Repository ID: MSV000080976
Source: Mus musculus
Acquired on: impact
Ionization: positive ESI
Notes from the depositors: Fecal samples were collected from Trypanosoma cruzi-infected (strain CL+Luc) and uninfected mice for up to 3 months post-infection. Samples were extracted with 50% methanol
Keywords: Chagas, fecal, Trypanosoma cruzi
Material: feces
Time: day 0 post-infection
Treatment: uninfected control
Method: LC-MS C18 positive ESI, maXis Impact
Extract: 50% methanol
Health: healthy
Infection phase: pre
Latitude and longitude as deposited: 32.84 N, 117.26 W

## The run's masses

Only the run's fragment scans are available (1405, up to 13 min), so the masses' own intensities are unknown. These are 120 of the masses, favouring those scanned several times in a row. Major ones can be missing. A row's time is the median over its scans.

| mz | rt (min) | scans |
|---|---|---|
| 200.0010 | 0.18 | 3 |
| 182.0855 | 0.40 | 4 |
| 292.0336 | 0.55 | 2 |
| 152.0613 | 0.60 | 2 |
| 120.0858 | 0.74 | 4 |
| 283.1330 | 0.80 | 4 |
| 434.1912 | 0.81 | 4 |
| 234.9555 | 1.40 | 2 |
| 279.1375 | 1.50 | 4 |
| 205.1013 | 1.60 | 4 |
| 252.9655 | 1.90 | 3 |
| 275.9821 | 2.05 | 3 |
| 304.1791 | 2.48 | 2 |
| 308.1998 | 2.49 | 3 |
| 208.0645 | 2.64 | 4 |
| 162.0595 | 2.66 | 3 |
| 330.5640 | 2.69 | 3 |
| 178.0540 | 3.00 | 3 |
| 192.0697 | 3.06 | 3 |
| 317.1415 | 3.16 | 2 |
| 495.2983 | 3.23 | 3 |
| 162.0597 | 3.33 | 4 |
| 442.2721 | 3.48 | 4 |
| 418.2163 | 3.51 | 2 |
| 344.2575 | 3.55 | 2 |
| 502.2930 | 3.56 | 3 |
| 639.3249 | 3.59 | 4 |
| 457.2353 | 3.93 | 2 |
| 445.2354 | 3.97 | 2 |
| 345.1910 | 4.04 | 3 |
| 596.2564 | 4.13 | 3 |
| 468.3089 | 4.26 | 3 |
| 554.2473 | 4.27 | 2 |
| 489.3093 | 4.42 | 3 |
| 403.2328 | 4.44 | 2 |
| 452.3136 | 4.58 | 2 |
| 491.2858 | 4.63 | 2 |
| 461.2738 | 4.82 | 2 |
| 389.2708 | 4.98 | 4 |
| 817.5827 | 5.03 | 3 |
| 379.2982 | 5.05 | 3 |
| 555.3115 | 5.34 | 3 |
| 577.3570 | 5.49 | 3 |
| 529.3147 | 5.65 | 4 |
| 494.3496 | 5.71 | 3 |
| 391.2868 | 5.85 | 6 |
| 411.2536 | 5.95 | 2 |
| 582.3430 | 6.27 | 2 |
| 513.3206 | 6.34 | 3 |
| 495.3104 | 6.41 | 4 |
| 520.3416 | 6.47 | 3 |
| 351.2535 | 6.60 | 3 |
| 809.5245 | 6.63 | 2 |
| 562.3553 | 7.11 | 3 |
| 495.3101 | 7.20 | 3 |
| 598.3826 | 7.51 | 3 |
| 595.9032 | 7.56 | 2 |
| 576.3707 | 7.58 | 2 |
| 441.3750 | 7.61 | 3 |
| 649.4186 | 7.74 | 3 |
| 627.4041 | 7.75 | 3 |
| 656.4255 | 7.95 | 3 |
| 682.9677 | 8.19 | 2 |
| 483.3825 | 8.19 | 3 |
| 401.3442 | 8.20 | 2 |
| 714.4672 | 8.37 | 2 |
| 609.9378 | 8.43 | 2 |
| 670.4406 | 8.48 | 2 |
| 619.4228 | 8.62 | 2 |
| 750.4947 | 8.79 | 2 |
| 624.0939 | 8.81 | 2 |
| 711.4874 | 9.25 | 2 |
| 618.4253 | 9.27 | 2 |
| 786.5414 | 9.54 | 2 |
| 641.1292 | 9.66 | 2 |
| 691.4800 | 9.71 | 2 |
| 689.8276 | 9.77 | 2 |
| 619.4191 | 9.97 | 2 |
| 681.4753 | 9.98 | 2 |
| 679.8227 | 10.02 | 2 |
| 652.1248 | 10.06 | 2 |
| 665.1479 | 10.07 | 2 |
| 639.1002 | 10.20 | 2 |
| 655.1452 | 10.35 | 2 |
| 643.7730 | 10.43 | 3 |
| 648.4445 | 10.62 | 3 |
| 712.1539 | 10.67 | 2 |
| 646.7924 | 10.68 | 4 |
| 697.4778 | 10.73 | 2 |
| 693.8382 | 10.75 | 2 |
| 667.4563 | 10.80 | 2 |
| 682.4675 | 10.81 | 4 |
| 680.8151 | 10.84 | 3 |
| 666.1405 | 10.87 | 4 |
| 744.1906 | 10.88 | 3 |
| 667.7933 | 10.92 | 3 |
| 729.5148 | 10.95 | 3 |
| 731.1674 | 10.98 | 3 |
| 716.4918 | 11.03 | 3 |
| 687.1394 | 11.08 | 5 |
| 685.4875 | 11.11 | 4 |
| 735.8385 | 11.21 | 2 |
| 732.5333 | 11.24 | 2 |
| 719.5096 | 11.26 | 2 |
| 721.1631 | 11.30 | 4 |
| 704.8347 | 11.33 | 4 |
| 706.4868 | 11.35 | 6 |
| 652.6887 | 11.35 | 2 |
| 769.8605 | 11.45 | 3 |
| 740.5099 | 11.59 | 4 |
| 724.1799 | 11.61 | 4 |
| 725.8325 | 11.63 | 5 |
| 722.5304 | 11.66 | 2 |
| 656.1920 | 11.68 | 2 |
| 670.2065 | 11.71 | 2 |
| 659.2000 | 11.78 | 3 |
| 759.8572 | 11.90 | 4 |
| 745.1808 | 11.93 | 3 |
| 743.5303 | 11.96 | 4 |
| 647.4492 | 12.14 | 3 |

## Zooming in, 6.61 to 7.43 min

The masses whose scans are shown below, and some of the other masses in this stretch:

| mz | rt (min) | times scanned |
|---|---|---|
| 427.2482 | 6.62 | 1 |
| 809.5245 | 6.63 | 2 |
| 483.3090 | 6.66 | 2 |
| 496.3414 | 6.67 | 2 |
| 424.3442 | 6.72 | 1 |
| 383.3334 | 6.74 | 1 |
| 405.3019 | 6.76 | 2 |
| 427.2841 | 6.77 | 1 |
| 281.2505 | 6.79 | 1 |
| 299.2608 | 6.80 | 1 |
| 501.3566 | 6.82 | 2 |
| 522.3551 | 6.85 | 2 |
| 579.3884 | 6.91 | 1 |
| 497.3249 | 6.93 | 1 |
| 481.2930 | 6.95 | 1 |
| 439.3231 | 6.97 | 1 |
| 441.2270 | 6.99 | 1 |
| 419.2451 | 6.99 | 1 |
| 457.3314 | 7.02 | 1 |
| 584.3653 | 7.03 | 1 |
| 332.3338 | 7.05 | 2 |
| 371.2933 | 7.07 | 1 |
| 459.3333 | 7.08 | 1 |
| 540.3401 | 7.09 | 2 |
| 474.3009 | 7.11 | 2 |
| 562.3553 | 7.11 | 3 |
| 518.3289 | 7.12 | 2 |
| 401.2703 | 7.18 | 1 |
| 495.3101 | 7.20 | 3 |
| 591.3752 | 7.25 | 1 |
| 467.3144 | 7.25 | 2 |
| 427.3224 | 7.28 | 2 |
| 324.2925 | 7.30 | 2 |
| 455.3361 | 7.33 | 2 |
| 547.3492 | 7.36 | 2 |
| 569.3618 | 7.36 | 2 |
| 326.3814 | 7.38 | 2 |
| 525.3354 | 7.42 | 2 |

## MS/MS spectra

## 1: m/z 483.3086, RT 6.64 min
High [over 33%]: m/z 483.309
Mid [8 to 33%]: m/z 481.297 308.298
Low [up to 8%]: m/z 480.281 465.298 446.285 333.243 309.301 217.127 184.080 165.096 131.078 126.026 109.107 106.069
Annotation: Ion formula C28H44NaO5+; adduct and structure open. Another ion of the same compound would help confirm this.

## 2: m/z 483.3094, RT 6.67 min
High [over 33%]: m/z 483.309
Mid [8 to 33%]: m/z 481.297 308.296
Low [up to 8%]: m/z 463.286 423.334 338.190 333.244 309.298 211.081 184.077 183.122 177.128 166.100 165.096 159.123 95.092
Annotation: Ion formula C28H44NaO5+; adduct and structure open. Another ion of the same compound would help confirm this.

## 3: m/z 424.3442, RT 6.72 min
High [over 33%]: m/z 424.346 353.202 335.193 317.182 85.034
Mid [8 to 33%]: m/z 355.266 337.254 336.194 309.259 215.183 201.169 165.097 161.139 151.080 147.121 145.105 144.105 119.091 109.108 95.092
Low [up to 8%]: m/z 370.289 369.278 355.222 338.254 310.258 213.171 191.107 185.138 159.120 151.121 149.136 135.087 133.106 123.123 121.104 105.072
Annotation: Best ion formula, uncertain: C25H46NO4+. Much of the strong signal is not assigned to this ion.

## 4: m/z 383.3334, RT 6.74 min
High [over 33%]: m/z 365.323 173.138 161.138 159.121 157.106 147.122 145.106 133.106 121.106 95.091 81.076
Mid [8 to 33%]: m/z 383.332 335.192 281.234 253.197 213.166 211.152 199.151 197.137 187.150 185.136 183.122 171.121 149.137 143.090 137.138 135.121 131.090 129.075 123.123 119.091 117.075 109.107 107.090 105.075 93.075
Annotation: Ion formula C27H43O+; adduct and structure open. Much of the strong signal is not assigned to this ion.

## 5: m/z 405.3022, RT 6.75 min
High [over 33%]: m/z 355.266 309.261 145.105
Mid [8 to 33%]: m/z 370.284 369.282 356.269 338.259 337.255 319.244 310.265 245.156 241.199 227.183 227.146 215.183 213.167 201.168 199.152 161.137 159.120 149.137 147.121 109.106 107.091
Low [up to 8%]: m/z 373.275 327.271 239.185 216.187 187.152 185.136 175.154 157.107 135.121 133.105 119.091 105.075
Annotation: Tentatively methyl (3alpha)-3-hydroxy-12-oxocholan-24-oate, COC(=O)CCC(C)C1CCC2C3CCC4CC(O)CCC4(C)C3CC(=O)C12C (C25H40O4, [M+H]+). (p = 0.52). Likely class: Steroids and steroid derivatives. This scan alone may not settle the call.
Peak assignments: m/z 213.167 C16H21+; m/z 241.199 C18H25+; m/z 245.156 C16H21O2+; m/z 309.261 C23H33+; m/z 319.244 C24H31+; m/z 327.271 C23H35O+ (C2H6O3 lost); m/z 337.255 C24H33O+; m/z 355.266 C24H35O2+; m/z 369.282 C25H37O2+ (2 H2O lost); m/z 373.275 C24H37O3+ (CH4O lost)
Structure candidates for C25H40O4 [M+H]+, most likely first: methyl (3alpha)-3-hydroxy-12-oxocholan-24-oate, COC(=O)CCC(C)C1CCC2C3CCC4CC(O)CCC4(C)C3CC(=O)C12C 52%; 7b-Hydroxy-3-oxo-5b-cholan-24-oate, COC(=O)CCC(C)C1CCC2C3C(O)CC4CC(=O)CCC4(C)C3CCC12C 6%; COC(=O)CCC(C)C1CCC2C3CCC4CCCCC4(C)C3C(O)C(=O)C12C 6%; COC1CCC2(C)C(CCC3C2CC(=O)C2(C)C(C(C)CCC(=O)O)CCC32)C1 3%; something else 33%

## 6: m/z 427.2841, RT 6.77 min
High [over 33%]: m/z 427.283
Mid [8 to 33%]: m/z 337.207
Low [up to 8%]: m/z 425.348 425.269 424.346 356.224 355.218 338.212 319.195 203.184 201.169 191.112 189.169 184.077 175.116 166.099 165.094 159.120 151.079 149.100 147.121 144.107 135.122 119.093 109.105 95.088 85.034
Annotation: Elutes with scan 5, and the two masses fit one molecule, C25H40O4, as [M+H]+ there and [M+Na]+ here. That would make the ion C25H40NaO4+.

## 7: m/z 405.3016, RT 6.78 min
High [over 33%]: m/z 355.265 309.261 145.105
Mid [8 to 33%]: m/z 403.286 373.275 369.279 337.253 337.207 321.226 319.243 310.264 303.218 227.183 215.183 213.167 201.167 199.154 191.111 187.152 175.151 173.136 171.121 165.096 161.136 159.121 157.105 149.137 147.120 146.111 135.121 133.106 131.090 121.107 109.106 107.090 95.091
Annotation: Ion formula C25H41O4+; adduct and structure open. This scan alone may not settle the call. Much of the strong signal is not assigned to this ion.

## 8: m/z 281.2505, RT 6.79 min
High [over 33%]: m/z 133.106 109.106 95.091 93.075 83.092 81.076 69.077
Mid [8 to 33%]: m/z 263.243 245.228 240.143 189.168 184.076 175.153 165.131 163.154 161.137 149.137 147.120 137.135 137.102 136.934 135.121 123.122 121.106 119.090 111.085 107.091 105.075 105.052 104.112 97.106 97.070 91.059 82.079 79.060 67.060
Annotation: Ion formula C18H33O2+; adduct and structure open. Much of the strong signal is not assigned to this ion.

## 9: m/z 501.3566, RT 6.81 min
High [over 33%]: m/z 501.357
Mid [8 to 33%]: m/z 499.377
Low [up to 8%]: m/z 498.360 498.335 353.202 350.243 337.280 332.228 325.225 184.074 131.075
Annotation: Best ion formula, uncertain: C29H50NaO5+. Another ion of the same compound would help confirm this.

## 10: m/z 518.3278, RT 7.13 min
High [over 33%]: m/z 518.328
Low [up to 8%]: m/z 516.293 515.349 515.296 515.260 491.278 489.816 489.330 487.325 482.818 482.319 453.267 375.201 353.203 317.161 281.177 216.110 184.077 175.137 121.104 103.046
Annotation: Best ion formula, uncertain: C26H49NO7P+. This scan alone may not settle the call.

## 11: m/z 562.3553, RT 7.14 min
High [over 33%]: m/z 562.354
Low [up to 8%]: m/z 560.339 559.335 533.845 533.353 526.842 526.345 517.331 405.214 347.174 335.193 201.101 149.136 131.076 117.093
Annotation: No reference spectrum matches. No formula scored well. Losses from the precursor: CH3NO to 517.331. Small ions: 117.093 C6H13O2+.

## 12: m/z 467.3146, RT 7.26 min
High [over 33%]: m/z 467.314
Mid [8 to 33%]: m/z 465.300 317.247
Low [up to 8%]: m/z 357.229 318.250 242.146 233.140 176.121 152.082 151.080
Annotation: Best ion formula, uncertain: C28H44NaO4+. This scan alone may not settle the call.

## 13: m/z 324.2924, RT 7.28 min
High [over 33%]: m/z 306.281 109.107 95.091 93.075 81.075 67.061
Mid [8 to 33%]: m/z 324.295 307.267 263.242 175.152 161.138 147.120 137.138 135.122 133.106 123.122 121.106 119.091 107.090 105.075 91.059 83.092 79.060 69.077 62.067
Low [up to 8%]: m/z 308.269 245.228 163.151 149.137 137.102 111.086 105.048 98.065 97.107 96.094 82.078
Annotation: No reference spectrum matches. No formula scored well. Losses from the precursor: NH3 to 307.267, H2O to 306.281.

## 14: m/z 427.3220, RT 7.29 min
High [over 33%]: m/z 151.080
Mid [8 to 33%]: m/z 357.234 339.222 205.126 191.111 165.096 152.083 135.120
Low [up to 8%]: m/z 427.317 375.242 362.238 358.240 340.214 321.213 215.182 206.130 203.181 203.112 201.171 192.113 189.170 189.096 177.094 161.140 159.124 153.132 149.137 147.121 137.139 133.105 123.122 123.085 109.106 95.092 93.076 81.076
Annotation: Best ion formula, uncertain: C28H43O3+. Much of the strong signal is not assigned to this ion.

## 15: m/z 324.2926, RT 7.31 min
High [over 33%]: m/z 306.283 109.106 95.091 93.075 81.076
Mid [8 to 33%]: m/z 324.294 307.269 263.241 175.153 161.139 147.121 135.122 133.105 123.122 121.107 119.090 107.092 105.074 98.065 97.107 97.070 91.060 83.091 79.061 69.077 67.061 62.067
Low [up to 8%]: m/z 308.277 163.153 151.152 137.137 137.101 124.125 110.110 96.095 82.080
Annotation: Best ion formula, uncertain: C20H38NO2+. This scan alone may not settle the call. Much of the strong signal is not assigned to this ion.

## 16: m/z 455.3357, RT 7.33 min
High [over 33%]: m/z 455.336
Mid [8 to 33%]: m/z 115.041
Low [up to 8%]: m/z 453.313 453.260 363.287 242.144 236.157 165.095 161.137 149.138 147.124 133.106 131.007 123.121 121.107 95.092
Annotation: Best ion formula, uncertain: C24H48NaO6+.

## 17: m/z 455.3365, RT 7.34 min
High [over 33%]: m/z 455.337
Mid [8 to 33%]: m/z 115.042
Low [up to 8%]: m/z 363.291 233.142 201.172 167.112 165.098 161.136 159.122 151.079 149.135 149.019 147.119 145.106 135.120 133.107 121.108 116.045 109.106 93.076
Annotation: Best ion formula, uncertain: C24H48NaO6+.

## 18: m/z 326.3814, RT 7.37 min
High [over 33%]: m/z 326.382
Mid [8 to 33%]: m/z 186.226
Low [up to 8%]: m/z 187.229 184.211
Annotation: Best ion formula, uncertain: C22H48N+. This scan alone may not settle the call.

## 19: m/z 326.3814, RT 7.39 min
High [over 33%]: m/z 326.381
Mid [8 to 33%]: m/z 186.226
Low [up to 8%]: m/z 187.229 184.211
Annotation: Best ion formula, uncertain: C22H48N+. This scan alone may not settle the call.

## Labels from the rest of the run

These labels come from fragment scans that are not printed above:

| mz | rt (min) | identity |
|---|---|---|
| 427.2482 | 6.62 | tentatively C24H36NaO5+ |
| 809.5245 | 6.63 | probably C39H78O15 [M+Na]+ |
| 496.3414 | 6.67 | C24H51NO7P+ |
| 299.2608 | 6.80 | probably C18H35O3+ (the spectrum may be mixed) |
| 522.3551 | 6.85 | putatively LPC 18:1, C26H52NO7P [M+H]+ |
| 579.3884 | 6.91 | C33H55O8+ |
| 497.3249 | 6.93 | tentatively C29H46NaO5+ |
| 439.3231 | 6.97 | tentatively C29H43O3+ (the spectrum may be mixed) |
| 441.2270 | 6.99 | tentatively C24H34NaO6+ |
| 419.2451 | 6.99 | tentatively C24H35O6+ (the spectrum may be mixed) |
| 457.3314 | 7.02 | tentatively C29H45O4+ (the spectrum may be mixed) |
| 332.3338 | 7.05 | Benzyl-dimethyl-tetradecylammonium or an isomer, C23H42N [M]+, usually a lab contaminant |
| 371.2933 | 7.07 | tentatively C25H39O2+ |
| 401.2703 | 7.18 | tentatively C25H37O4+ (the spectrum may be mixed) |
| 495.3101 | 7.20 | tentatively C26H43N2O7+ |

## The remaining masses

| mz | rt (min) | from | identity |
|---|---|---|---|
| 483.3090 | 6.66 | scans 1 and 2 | probably C28H44NaO5+ |
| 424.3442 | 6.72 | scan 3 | tentatively C25H46NO4+ (the spectrum may be mixed) |
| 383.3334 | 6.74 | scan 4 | probably C27H43O+ (the spectrum may be mixed) |
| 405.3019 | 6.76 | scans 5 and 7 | tentatively methyl (3alpha)-3-hydroxy-12-oxocholan-24-oate, C25H40O4 [M+H]+ |
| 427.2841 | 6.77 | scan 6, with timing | probably [M+Na]+ of the molecule that gives 405.3019 (C25H40O4) |
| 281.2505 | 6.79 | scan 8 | probably C18H33O2+ (the spectrum may be mixed) |
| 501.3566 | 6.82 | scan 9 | tentatively C29H50NaO5+ |
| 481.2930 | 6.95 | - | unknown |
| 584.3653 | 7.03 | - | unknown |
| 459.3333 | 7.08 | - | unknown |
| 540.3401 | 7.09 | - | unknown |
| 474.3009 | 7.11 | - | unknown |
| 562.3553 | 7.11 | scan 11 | unknown |
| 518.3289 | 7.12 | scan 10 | tentatively C26H49NO7P+ |
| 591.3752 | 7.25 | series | probably an ethoxylated polymer, one of a series 44.026 Da apart in neutral mass |
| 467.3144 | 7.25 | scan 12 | tentatively C28H44NaO4+ |
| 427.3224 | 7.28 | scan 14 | tentatively C28H43O3+ (the spectrum may be mixed) |
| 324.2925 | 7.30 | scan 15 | tentatively C20H38NO2+ (the spectrum may be mixed) |
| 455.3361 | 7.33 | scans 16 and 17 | tentatively C24H48NaO6+ |
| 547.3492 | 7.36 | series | probably an ethoxylated polymer, one of a series 44.026 Da apart in neutral mass |
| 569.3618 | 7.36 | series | probably an ethoxylated polymer, one of a series 44.026 Da apart in neutral mass |
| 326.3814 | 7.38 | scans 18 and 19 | tentatively C22H48N+ |
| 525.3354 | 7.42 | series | probably an ethoxylated polymer, one of a series 44.026 Da apart in neutral mass |

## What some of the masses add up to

- At 6.76 min, 2 masses probably come from one molecule, tentatively methyl (3alpha)-3-hydroxy-12-oxocholan-24-oate (C25H40O4): 405.3019 [M+H]+ and 427.2841 [M+Na]+.